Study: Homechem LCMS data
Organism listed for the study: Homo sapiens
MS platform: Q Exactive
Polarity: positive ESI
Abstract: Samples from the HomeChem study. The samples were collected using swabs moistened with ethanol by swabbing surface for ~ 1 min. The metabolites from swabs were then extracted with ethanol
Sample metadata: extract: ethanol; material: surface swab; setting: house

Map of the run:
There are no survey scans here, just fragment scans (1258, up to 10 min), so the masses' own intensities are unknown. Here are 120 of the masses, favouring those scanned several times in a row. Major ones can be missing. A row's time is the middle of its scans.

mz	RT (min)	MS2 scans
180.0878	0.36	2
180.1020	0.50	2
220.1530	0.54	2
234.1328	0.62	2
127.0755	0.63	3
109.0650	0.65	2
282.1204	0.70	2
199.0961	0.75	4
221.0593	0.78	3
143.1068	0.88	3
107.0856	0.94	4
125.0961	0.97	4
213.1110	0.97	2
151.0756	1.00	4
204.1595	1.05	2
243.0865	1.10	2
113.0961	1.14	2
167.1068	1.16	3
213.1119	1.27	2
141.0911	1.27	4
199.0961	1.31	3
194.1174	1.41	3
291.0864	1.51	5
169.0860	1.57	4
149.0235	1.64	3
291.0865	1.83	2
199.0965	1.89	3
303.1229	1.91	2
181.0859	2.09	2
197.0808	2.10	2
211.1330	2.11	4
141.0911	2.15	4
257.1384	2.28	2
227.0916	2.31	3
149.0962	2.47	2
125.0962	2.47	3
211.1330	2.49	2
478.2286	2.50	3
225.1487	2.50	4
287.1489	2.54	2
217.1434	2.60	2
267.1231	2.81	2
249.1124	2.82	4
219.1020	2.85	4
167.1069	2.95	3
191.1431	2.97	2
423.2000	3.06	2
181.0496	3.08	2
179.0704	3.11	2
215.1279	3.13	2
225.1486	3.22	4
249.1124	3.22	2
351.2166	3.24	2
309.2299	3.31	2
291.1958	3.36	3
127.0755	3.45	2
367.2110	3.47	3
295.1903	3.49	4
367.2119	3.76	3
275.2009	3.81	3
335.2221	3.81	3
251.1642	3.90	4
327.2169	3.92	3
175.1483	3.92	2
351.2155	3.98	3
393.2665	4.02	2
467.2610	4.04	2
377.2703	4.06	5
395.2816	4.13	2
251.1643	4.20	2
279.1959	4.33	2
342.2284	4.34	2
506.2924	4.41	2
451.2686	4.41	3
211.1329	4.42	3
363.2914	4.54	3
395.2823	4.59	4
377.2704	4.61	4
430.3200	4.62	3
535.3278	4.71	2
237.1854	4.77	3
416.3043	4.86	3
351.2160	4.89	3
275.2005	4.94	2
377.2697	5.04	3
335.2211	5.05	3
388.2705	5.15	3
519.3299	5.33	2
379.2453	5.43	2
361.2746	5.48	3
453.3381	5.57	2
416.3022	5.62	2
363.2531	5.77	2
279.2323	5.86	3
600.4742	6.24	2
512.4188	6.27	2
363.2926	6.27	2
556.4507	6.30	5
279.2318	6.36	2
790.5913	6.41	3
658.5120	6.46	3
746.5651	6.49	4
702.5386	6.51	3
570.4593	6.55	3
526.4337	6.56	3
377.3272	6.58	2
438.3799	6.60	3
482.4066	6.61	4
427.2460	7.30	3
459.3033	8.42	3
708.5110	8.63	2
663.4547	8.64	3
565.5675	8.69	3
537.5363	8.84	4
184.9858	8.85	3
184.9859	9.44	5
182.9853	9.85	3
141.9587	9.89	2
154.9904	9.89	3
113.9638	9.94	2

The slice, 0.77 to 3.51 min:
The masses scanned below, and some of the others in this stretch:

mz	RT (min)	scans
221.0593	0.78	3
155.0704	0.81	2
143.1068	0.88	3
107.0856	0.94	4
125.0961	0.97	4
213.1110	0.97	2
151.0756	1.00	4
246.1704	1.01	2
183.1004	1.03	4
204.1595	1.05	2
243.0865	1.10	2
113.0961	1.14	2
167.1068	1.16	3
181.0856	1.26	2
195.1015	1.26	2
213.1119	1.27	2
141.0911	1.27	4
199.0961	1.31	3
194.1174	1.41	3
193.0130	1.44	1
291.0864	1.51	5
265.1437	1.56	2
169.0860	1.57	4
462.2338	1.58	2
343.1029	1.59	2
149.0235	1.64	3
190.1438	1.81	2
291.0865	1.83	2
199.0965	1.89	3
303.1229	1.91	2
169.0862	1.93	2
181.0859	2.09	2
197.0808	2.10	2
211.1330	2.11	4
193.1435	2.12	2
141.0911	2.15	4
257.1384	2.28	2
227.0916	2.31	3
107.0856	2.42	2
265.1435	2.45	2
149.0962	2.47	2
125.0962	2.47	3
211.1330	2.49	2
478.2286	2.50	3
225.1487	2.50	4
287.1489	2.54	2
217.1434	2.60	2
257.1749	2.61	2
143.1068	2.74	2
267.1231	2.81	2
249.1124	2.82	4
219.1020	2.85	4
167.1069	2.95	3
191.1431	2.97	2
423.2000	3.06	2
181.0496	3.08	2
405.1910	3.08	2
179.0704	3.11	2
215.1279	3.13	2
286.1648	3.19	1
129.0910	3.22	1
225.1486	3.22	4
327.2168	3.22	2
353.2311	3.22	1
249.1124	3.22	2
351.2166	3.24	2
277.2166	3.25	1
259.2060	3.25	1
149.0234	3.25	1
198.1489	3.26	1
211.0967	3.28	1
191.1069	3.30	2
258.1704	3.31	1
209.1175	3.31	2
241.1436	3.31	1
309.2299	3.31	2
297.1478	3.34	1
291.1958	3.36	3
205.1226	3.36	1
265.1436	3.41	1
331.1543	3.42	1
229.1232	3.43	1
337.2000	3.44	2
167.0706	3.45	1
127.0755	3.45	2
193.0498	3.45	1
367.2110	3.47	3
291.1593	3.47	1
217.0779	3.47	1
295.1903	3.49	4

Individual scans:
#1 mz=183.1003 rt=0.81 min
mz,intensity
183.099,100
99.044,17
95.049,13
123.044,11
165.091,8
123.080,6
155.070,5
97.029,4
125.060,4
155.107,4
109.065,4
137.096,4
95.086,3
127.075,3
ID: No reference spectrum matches. No formula scored well. Neutral losses: H2O to 165.091, CH2O2 to 137.096. Fragments with one fitting formula: 155.107 C9H15O2+, 155.070 C8H11O3+, 137.096 C9H13O+, 127.075 C7H11O2+, 125.060 C7H9O2+, 123.044 C7H7O2+, 109.065 C7H9O+, 99.044 C5H7O2+, 97.029 C5H5O2+, 95.086 C7H11+, 95.049 C6H7O+.

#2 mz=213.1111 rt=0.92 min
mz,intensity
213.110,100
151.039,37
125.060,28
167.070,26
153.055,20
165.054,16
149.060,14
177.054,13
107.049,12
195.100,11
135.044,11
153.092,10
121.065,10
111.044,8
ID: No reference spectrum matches. No formula scored well. Neutral losses: H2O to 195.100. Fragments with one fitting formula: 153.092 C9H13O2+, 153.055 C8H9O3+, 125.060 C7H9O2+, 121.065 C8H9O+, 111.044 C6H7O2+, 107.049 C7H7O+.

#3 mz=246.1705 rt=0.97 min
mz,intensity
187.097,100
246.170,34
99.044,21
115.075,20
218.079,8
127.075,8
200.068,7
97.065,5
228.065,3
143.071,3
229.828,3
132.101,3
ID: Likely formula C12H24NO4 ([M]+, ion C12H24NO4+). Likely class: Organonitrogen compounds.
Peak assignments:
- m/z 97.065 C6H9O+ loss of C6H15NO3
- m/z 99.044 C5H7O2+ loss of C7H17NO2
- m/z 115.075 C6H11O2+ loss of C6H13NO2
- m/z 127.075 C7H11O2+ loss of C5H13NO2
- m/z 187.097 C9H15O4+ loss of C3H9N
- m/z 246.170 precursor

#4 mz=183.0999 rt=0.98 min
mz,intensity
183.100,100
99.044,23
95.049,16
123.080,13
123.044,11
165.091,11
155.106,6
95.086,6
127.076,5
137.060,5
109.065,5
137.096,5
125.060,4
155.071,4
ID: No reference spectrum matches. No formula scored well. Fragments with one fitting formula: 137.096 C9H13O+, 127.076 C7H11O2+, 125.060 C7H9O2+, 123.044 C7H7O2+, 109.065 C7H9O+, 99.044 C5H7O2+, 95.086 C7H11+, 95.049 C6H7O+.

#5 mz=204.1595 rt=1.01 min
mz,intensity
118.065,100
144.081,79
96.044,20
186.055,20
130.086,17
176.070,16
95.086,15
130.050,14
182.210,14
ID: Best ion formula, uncertain: C10H22NO3+.

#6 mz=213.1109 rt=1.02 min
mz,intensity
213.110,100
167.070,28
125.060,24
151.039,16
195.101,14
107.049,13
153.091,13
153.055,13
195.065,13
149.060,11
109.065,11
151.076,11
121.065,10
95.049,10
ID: Best ion formula, uncertain: C9H18NaO4+. A better scan would help confirm this.

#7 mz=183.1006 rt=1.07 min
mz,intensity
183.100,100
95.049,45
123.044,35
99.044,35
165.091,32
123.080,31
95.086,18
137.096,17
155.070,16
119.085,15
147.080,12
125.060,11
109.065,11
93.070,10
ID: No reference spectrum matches. No formula scored well. Neutral losses: H2O to 165.091, C2H4 to 155.070, CH2O2 to 137.096, CH2O2 + H2O to 119.085. Fragments with one fitting formula: 155.070 C8H11O3+, 137.096 C9H13O+, 125.060 C7H9O2+, 123.044 C7H7O2+, 119.085 C9H11+, 109.065 C7H9O+, 99.044 C5H7O2+, 95.086 C7H11+, 95.049 C6H7O+, 93.070 C7H9+.

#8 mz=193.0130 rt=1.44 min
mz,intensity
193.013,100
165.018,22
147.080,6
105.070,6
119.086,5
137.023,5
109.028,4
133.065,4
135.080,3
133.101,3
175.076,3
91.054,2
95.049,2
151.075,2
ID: Likely formula C9H4O5 ([M+H]+, ion C9H5O5+).

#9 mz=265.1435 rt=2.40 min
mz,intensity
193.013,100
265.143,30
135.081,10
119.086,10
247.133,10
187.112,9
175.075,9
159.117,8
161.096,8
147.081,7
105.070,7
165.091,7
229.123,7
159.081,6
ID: Likely formula C15H20O4 ([M+H]+, ion C15H21O4+).

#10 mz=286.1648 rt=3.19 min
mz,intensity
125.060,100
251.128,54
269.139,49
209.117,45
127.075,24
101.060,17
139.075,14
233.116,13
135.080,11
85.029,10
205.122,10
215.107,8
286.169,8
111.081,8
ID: Likely formula C14H20O5 ([M+NH4]+, ion C14H24NO5+).
Peak assignments:
- m/z 85.029 C4H5O2+
- m/z 101.060 C5H9O2+ loss of C9H15NO3
- m/z 111.081 C7H11O+ loss of C7H13NO4
- m/z 125.060 C7H9O2+ loss of C7H15NO3
- m/z 127.075 C7H11O2+ loss of C7H13NO3
- m/z 139.075 C8H11O2+ loss of C6H13NO3
- m/z 205.122 C13H17O2+
- m/z 209.117 C12H17O3+ loss of C2H7NO2
- m/z 215.107 C14H15O2+
- m/z 233.116 C14H17O3+ loss of 2 H2O + NH3
- m/z 251.128 C14H19O4+ loss of H2O + NH3
- m/z 269.139 C14H21O5+ loss of NH3
- m/z 286.169 precursor
Chance of each structure for C14H20O5 [M+NH4]+:
- CC1(C2CCC(C3(C)CCC(=O)O3)O2)CCC(=O)O1: 0.47
- none of these: 0.53

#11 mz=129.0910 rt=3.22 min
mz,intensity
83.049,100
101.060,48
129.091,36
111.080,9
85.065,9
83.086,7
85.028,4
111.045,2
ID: The ion is C7H13O2+.
Peak assignments:
- m/z 83.049 C5H7O+ loss of C2H6O
- m/z 83.086 C6H11+ loss of CH2O2
- m/z 85.028 C4H5O2+ loss of C3H8
- m/z 85.065 C5H9O+ loss of C2H4O
- m/z 101.060 C5H9O2+ loss of C2H4
- m/z 111.080 C7H11O+ loss of H2O
- m/z 129.091 precursor

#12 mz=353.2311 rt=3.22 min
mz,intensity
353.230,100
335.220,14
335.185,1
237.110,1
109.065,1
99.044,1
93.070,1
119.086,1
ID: Likely formula C18H34O5 ([M+Na]+, ion C18H34NaO5+).
Peak assignments:
- m/z 109.065 C7H9O+
- m/z 237.110 C11H18NaO4+ loss of C7H16O
- m/z 335.220 C18H32NaO4+ loss of H2O
- m/z 353.230 precursor

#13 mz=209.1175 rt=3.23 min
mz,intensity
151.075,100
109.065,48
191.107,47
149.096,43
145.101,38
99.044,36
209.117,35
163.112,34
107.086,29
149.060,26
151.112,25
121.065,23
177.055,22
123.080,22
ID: The ion is C12H17O3+.
Peak assignments:
- m/z 99.044 C5H7O2+ loss of C7H10O
- m/z 107.086 C8H11+ loss of C4H6O3
- m/z 109.065 C7H9O+ loss of C5H8O2
- m/z 121.065 C8H9O+ loss of C4H8O2
- m/z 145.101 C11H13+ loss of CH2O2 + H2O
- m/z 149.060 C9H9O2+ loss of C3H8O
- m/z 149.096 C10H13O+ loss of C2H4O2
- m/z 151.075 C9H11O2+ loss of C3H6O
- m/z 151.112 C10H15O+ loss of C2H2O2
- m/z 163.112 C11H15O+ loss of CH2O2
- m/z 191.107 C12H15O2+ loss of H2O
- m/z 209.117 precursor

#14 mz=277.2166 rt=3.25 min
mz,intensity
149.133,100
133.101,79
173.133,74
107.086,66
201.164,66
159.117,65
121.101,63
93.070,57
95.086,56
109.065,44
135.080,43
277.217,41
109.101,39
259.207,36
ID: The ion is C18H29O2+.
Peak assignments:
- m/z 93.070 C7H9+ loss of C11H20O2
- m/z 95.086 C7H11+ loss of C11H18O2
- m/z 107.086 C8H11+ loss of C10H18O2
- m/z 109.065 C7H9O+ loss of C11H20O
- m/z 109.101 C8H13+ loss of C10H16O2
- m/z 133.101 C10H13+ loss of C8H16O2
- m/z 149.133 C11H17+ loss of C7H12O2
- m/z 159.117 C12H15+ loss of C6H14O2
- m/z 173.133 C13H17+ loss of C5H12O2
- m/z 201.164 C15H21+ loss of C3H8O2
- m/z 259.207 C18H27O+ loss of H2O
- m/z 277.217 precursor

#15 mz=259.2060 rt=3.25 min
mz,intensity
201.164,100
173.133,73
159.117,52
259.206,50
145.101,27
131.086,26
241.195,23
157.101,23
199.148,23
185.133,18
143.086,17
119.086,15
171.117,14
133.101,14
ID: The ion is C18H27O+.
Peak assignments:
- m/z 119.086 C9H11+ loss of C9H16O
- m/z 131.086 C10H11+ loss of C8H16O
- m/z 133.101 C10H13+ loss of C8H14O
- m/z 143.086 C11H11+ loss of C7H16O
- m/z 145.101 C11H13+ loss of C7H14O
- m/z 157.101 C12H13+ loss of C6H14O
- m/z 159.117 C12H15+ loss of C6H12O
- m/z 171.117 C13H15+ loss of C5H12O
- m/z 173.133 C13H17+ loss of C5H10O
- m/z 185.133 C14H17+ loss of C4H10O
- m/z 199.148 C15H19+ loss of C3H8O
- m/z 201.164 C15H21+ loss of C3H6O
- m/z 241.195 C18H25+ loss of H2O
- m/z 259.206 precursor

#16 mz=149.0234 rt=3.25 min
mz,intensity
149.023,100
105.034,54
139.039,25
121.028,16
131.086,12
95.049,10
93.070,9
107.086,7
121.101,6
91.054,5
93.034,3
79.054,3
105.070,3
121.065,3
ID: The ion is C8H5O3+.
Peak assignments:
- m/z 93.034 C6H5O+ loss of C2O2
- m/z 105.034 C7H5O+ loss of CO2
- m/z 121.028 C7H5O2+ loss of CO
- m/z 149.023 precursor

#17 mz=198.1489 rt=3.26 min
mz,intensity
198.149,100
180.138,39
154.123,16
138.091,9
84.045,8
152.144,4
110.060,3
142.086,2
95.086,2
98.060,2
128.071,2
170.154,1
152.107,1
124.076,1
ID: The ion is C11H20NO2+.
Peak assignments:
- m/z 84.045 C4H6NO+ loss of C7H14O
- m/z 95.086 C7H11+ loss of C4H9NO2
- m/z 98.060 C5H8NO+ loss of C6H12O
- m/z 110.060 C6H8NO+ loss of C5H12O
- m/z 128.071 C6H10NO2+ loss of C5H10
- m/z 138.091 C8H12NO+ loss of C3H8O
- m/z 142.086 C7H12NO2+ loss of C4H8
- m/z 152.144 C10H18N+ loss of CH2O2
- m/z 154.123 C9H16NO+ loss of C2H4O
- m/z 180.138 C11H18NO+ loss of H2O
- m/z 198.149 precursor

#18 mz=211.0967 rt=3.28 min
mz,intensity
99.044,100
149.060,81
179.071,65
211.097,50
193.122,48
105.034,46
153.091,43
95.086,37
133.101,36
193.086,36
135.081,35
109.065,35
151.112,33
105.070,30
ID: The ion is C11H15O4+.
Peak assignments:
- m/z 95.086 C7H11+ loss of C4H4O4
- m/z 99.044 C5H7O2+ loss of C6H8O2
- m/z 105.034 C7H5O+ loss of C4H10O3
- m/z 105.070 C8H9+ loss of C3H6O4
- m/z 109.065 C7H9O+ loss of C4H6O3
- m/z 133.101 C10H13+ loss of CH2O4
- m/z 149.060 C9H9O2+ loss of C2H6O2
- m/z 153.091 C9H13O2+ loss of C2H2O2
- m/z 179.071 C10H11O3+ loss of CH4O
- m/z 193.086 C11H13O3+ loss of H2O
- m/z 211.097 precursor

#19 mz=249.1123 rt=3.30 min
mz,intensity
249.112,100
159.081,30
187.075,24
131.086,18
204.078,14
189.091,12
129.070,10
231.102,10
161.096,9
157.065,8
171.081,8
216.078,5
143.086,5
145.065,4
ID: The ion is C14H17O4+.
Peak assignments:
- m/z 129.070 C10H9+ loss of C4H8O4
- m/z 131.086 C10H11+ loss of C4H6O4
- m/z 143.086 C11H11+ loss of C3H6O4
- m/z 145.065 C10H9O+ loss of C4H8O3
- m/z 157.065 C11H9O+ loss of C3H8O3
- m/z 159.081 C11H11O+ loss of C3H6O3
- m/z 161.096 C11H13O+ loss of C3H4O3
- m/z 171.081 C12H11O+ loss of C2H6O3
- m/z 187.075 C12H11O2+ loss of C2H6O2
- m/z 189.091 C12H13O2+ loss of C2H4O2
- m/z 204.078 C12H12O3+•
- m/z 216.078 C13H12O3+•
- m/z 231.102 C14H15O3+ loss of H2O
- m/z 249.112 precursor

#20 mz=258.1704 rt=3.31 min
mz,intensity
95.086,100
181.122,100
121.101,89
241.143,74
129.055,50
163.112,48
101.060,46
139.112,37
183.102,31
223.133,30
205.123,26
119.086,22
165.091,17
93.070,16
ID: The ion is C13H24NO4+.
Peak assignments:
- m/z 93.070 C7H9+ loss of C6H15NO4
- m/z 95.086 C7H11+ loss of C6H13NO4
- m/z 101.060 C5H9O2+ loss of C8H15NO2
- m/z 119.086 C9H11+
- m/z 129.055 C6H9O3+ loss of C7H15NO
- m/z 139.112 C9H15O+ loss of C4H9NO3
- m/z 163.112 C11H15O+
- m/z 165.091 C10H13O2+
- m/z 181.122 C11H17O2+ loss of C2H7NO2
- m/z 183.102 C10H15O3+ loss of C3H9NO
- m/z 205.123 C13H17O2+ loss of 2 H2O + NH3
- m/z 223.133 C13H19O3+ loss of H2O + NH3
- m/z 241.143 C13H21O4+ loss of NH3

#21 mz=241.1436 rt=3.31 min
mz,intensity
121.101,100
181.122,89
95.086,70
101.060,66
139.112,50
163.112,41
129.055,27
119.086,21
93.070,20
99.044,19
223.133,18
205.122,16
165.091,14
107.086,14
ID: The ion is C13H21O4+.
Peak assignments:
- m/z 93.070 C7H9+ loss of C6H12O4
- m/z 95.086 C7H11+ loss of C6H10O4
- m/z 99.044 C5H7O2+ loss of C8H14O2
- m/z 101.060 C5H9O2+ loss of C8H12O2
- m/z 107.086 C8H11+ loss of C5H10O4
- m/z 119.086 C9H11+ loss of C4H10O4
- m/z 129.055 C6H9O3+ loss of C7H12O
- m/z 139.112 C9H15O+ loss of C4H6O3
- m/z 163.112 C11H15O+ loss of C2H6O3
- m/z 165.091 C10H13O2+ loss of C3H8O2
- m/z 181.122 C11H17O2+ loss of C2H4O2
- m/z 205.122 C13H17O2+ loss of 2 H2O
- m/z 223.133 C13H19O3+ loss of H2O

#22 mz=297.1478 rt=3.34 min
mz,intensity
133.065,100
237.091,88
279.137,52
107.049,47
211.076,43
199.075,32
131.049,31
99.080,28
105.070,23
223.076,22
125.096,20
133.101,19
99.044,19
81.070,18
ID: Likely formula C19H20O3 ([M+H]+, ion C19H21O3+).
Peak assignments:
- m/z 81.070 C6H9+
- m/z 99.044 C5H7O2+ loss of C14H14O
- m/z 99.080 C6H11O+ loss of C13H10O2
- m/z 105.070 C8H9+ loss of C11H12O3
- m/z 107.049 C7H7O+ loss of C12H14O2
- m/z 125.096 C8H13O+ loss of C11H8O2
- m/z 131.049 C9H7O+ loss of C10H14O2
- m/z 133.065 C9H9O+ loss of C10H12O2
- m/z 133.101 C10H13+ loss of C9H8O3
- m/z 199.075 C13H11O2+ loss of C6H10O
- m/z 211.076 C14H11O2+ loss of C5H10O
- m/z 223.076 C15H11O2+ loss of C4H10O
- m/z 237.091 C16H13O2+ loss of C3H8O

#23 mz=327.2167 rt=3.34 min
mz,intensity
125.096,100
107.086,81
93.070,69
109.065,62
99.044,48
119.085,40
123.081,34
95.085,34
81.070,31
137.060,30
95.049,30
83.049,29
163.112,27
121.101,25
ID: Likely formula C18H30O5 ([M+H]+, ion C18H31O5+).
Peak assignments:
- m/z 81.070 C6H9+
- m/z 83.049 C5H7O+
- m/z 93.070 C7H9+
- m/z 95.049 C6H7O+
- m/z 95.085 C7H11+
- m/z 99.044 C5H7O2+
- m/z 107.086 C8H11+
- m/z 109.065 C7H9O+
- m/z 119.085 C9H11+
- m/z 125.096 C8H13O+
- m/z 137.060 C8H9O2+ loss of C10H22O3
- m/z 163.112 C11H15O+ loss of C7H16O4

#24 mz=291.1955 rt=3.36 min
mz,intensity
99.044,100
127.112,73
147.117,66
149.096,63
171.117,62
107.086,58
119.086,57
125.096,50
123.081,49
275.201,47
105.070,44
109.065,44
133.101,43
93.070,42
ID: The ion is C18H27O3+.
Peak assignments:
- m/z 93.070 C7H9+ loss of C11H18O3
- m/z 99.044 C5H7O2+ loss of C13H20O
- m/z 105.070 C8H9+ loss of C10H18O3
- m/z 107.086 C8H11+ loss of C10H16O3
- m/z 109.065 C7H9O+ loss of C11H18O2
- m/z 119.086 C9H11+ loss of C9H16O3
- m/z 125.096 C8H13O+ loss of C10H14O2
- m/z 127.112 C8H15O+ loss of C10H12O2
- m/z 133.101 C10H13+ loss of C8H14O3
- m/z 147.117 C11H15+ loss of C7H12O3
- m/z 149.096 C10H13O+ loss of C8H14O2
- m/z 171.117 C13H15+ loss of C5H12O3

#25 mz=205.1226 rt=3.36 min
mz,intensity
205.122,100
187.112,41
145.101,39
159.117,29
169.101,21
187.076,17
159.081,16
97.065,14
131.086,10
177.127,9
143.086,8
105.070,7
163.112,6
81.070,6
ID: The ion is C13H17O2+.
Peak assignments:
- m/z 81.070 C6H9+ loss of C7H8O2
- m/z 97.065 C6H9O+ loss of C7H8O
- m/z 105.070 C8H9+ loss of C5H8O2
- m/z 131.086 C10H11+ loss of C3H6O2
- m/z 143.086 C11H11+ loss of C2H6O2
- m/z 145.101 C11H13+ loss of C2H4O2
- m/z 159.081 C11H11O+ loss of C2H6O
- m/z 159.117 C12H15+ loss of CH2O2
- m/z 163.112 C11H15O+ loss of C2H2O
- m/z 169.101 C13H13+ loss of 2 H2O
- m/z 177.127 C12H17O+ loss of CO
- m/z 187.112 C13H15O+ loss of H2O
- m/z 205.122 precursor

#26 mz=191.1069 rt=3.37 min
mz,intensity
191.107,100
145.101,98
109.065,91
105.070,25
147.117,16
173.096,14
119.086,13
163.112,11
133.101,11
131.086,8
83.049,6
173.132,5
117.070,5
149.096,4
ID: The ion is C12H15O2+.
Peak assignments:
- m/z 83.049 C5H7O+ loss of C7H8O
- m/z 105.070 C8H9+ loss of C4H6O2
- m/z 109.065 C7H9O+ loss of C5H6O
- m/z 117.070 C9H9+ loss of C3H6O2
- m/z 119.086 C9H11+ loss of C3H4O2
- m/z 131.086 C10H11+ loss of C2H4O2
- m/z 133.101 C10H13+ loss of C2H2O2
- m/z 145.101 C11H13+ loss of CH2O2
- m/z 147.117 C11H15+ loss of CO2
- m/z 149.096 C10H13O+ loss of C2H2O
- m/z 163.112 C11H15O+ loss of CO
- m/z 173.096 C12H13O+ loss of H2O
- m/z 191.107 precursor

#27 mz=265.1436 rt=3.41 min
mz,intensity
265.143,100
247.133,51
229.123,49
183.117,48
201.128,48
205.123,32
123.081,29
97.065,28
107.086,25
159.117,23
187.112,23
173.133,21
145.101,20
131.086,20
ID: The ion is C15H21O4+.
Peak assignments:
- m/z 97.065 C6H9O+ loss of C9H12O3
- m/z 107.086 C8H11+ loss of C7H10O4
- m/z 131.086 C10H11+ loss of C5H10O4
- m/z 145.101 C11H13+ loss of C4H8O4
- m/z 159.117 C12H15+ loss of C3H6O4
- m/z 173.133 C13H17+ loss of C2H4O4
- m/z 183.117 C14H15+
- m/z 187.112 C13H15O+ loss of C2H6O3
- m/z 201.128 C14H17O+ loss of CH2O2 + H2O
- m/z 205.123 C13H17O2+ loss of C2H4O2
- m/z 229.123 C15H17O2+ loss of 2 H2O
- m/z 247.133 C15H19O3+ loss of H2O
- m/z 265.143 precursor

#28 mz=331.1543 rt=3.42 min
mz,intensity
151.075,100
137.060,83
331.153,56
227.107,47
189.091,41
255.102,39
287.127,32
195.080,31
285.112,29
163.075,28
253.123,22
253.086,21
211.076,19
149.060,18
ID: The ion is C19H23O5+.
Peak assignments:
- m/z 137.060 C8H9O2+ loss of C11H14O3
- m/z 149.060 C9H9O2+ loss of C10H14O3
- m/z 151.075 C9H11O2+ loss of C10H12O3
- m/z 163.075 C10H11O2+ loss of C9H12O3
- m/z 189.091 C12H13O2+ loss of C7H10O3
- m/z 195.080 C14H11O+ loss of C5H12O4
- m/z 211.076 C14H11O2+ loss of C5H12O3
- m/z 227.107 C15H15O2+ loss of C4H8O3
- m/z 253.086 C16H13O3+
- m/z 253.123 C17H17O2+ loss of C2H6O3
- m/z 255.102 C16H15O3+ loss of C3H8O2
- m/z 285.112 C17H17O4+ loss of C2H6O
- m/z 287.127 C17H19O4+ loss of C2H4O
- m/z 331.153 precursor

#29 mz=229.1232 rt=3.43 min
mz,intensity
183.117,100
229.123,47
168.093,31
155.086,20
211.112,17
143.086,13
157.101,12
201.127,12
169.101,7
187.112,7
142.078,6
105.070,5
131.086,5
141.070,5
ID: The ion is C15H17O2+.
Peak assignments:
- m/z 105.070 C8H9+ loss of C7H8O2
- m/z 131.086 C10H11+ loss of C5H6O2
- m/z 141.070 C11H9+ loss of C4H8O2
- m/z 143.086 C11H11+ loss of C4H6O2
- m/z 155.086 C12H11+ loss of C3H6O2
- m/z 157.101 C12H13+ loss of C3H4O2
- m/z 168.093 C13H12+•
- m/z 169.101 C13H13+ loss of C2H4O2
- m/z 183.117 C14H15+ loss of CH2O2
- m/z 187.112 C13H15O+ loss of C2H2O
- m/z 201.127 C14H17O+ loss of CO
- m/z 211.112 C15H15O+ loss of H2O
- m/z 229.123 precursor

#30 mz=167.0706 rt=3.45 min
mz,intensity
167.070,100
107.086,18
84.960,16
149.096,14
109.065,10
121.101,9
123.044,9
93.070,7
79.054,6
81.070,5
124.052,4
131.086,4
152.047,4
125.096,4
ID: The ion is C9H11O3+. Possibly formed in the source.
Peak assignments:
- m/z 79.054 C6H7+ loss of C3H4O3
- m/z 81.070 C6H9+ loss of C3H2O3
- m/z 93.070 C7H9+ loss of C2H2O3
- m/z 109.065 C7H9O+ loss of C2H2O2
- m/z 123.044 C7H7O2+ loss of C2H4O
- m/z 124.052 C7H8O2+•
- m/z 152.047 C8H8O3+•
- m/z 167.070 precursor

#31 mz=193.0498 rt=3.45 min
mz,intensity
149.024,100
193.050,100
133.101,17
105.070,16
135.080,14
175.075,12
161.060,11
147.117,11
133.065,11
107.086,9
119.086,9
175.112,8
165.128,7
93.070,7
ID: The ion is C10H9O4+. Possibly formed in the source.
Peak assignments:
- m/z 93.070 C7H9+ loss of C3O4
- m/z 105.070 C8H9+ loss of C2O4
- m/z 149.024 C8H5O3+ loss of C2H4O
- m/z 193.050 precursor

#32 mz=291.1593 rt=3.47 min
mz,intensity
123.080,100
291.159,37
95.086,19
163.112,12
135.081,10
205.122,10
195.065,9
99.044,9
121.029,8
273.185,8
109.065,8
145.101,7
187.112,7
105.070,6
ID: The ion is C17H23O4+.
Peak assignments:
- m/z 95.086 C7H11+ loss of C10H12O4
- m/z 99.044 C5H7O2+ loss of C12H16O2
- m/z 105.070 C8H9+ loss of C9H14O4
- m/z 109.065 C7H9O+ loss of C10H14O3
- m/z 121.029 C7H5O2+ loss of C10H18O2
- m/z 145.101 C11H13+ loss of C6H10O4
- m/z 163.112 C11H15O+ loss of C6H8O3
- m/z 187.112 C13H15O+ loss of C4H8O3
- m/z 195.065 C10H11O4+ loss of C7H12
- m/z 205.122 C13H17O2+ loss of C4H6O2
- m/z 291.159 precursor

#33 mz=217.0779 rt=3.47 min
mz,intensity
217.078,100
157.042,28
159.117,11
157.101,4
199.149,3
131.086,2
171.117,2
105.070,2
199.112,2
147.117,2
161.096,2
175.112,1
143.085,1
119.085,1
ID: Best ion formula, uncertain: C13H14OP+. This spectrum alone may not be enough to confirm it.

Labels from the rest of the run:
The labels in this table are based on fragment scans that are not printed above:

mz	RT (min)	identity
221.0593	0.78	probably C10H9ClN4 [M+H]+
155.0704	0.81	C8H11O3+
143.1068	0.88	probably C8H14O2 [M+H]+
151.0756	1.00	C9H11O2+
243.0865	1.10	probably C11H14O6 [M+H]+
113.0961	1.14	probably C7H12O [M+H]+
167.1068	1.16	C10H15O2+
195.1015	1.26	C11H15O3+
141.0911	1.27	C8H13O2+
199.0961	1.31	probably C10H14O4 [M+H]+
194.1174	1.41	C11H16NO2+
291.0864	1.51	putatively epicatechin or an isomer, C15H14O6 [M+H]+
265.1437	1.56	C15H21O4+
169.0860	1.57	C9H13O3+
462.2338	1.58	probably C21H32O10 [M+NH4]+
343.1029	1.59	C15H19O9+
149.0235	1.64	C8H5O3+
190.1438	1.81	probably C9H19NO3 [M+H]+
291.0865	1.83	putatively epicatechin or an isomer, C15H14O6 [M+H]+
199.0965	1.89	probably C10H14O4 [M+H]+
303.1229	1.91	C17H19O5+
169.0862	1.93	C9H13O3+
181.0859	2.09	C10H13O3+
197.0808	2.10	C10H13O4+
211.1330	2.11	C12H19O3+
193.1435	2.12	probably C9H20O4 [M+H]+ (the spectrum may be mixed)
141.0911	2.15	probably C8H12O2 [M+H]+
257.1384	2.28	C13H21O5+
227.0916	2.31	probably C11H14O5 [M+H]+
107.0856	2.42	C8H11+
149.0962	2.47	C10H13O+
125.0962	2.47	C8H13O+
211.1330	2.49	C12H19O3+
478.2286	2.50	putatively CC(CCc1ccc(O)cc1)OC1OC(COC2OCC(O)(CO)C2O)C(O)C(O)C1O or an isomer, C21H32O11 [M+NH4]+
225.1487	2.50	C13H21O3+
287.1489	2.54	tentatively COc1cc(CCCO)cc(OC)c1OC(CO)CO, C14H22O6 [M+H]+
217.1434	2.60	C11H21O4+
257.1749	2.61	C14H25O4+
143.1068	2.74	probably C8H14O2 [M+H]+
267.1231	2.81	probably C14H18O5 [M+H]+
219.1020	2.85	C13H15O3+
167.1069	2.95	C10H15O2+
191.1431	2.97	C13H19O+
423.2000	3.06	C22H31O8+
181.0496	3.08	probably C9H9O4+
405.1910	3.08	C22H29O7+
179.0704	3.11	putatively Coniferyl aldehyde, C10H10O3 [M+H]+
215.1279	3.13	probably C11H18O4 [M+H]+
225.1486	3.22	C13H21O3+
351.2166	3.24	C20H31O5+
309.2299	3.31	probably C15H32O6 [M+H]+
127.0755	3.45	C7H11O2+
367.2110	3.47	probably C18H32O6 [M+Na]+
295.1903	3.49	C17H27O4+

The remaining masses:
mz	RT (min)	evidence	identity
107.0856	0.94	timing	probably [M+H-2H2O]+ of the molecule that gives 143.1068 (C8H14O2)
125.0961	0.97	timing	probably [M+H-H2O]+ of the molecule that gives 143.1068 (C8H14O2)
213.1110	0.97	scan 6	tentatively C9H18NaO4+
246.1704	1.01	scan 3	probably C12H24NO4 [M]+
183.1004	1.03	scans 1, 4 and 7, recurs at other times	unknown (perhaps background, or a peak's tail)
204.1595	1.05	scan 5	tentatively C10H22NO3+
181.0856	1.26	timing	probably [M+H-H2O]+ of the molecule that gives 199.0961 (C10H14O4)
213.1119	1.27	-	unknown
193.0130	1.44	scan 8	probably C9H4O5 [M+H]+
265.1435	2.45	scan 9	probably C15H20O4 [M+H]+
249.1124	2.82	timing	probably [M+H-H2O]+ of the molecule that gives 267.1231 (C14H18O5)
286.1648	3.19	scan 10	probably C14H20O5 [M+NH4]+
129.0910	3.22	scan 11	C7H13O2+
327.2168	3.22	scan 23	probably C18H30O5 [M+H]+
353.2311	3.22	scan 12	probably C18H34O5 [M+Na]+
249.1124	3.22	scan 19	C14H17O4+
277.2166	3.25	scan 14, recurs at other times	C18H29O2+ (perhaps background, or a peak's tail)
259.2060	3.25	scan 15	C18H27O+
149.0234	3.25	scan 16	C8H5O3+
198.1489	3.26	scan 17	C11H20NO2+
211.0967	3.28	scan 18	C11H15O4+
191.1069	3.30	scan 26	C12H15O2+
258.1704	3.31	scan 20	C13H24NO4+
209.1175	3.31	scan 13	C12H17O3+
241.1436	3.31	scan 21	C13H21O4+
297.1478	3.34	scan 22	probably C19H20O3 [M+H]+
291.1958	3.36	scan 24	C18H27O3+
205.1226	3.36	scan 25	C13H17O2+
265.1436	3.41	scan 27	C15H21O4+
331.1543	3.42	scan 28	C19H23O5+
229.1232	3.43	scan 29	C15H17O2+
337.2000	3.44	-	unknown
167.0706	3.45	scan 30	C9H11O3+
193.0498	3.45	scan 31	probably C10H9O4+
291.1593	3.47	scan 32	C17H23O4+
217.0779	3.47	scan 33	tentatively C13H14OP+

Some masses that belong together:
- At 0.88 min, 3 masses probably come from one molecule, C8H14O2: 143.1068 [M+H]+, 125.0961 [M+H-H2O]+ and 107.0856 [M+H-2H2O]+.
- At 1.31 min, 2 masses probably come from one molecule, C10H14O4: 199.0961 [M+H]+ and 181.0856 [M+H-H2O]+.
- At 2.81 min, 2 masses probably come from one molecule, C14H18O5: 267.1231 [M+H]+ and 249.1124 [M+H-H2O]+.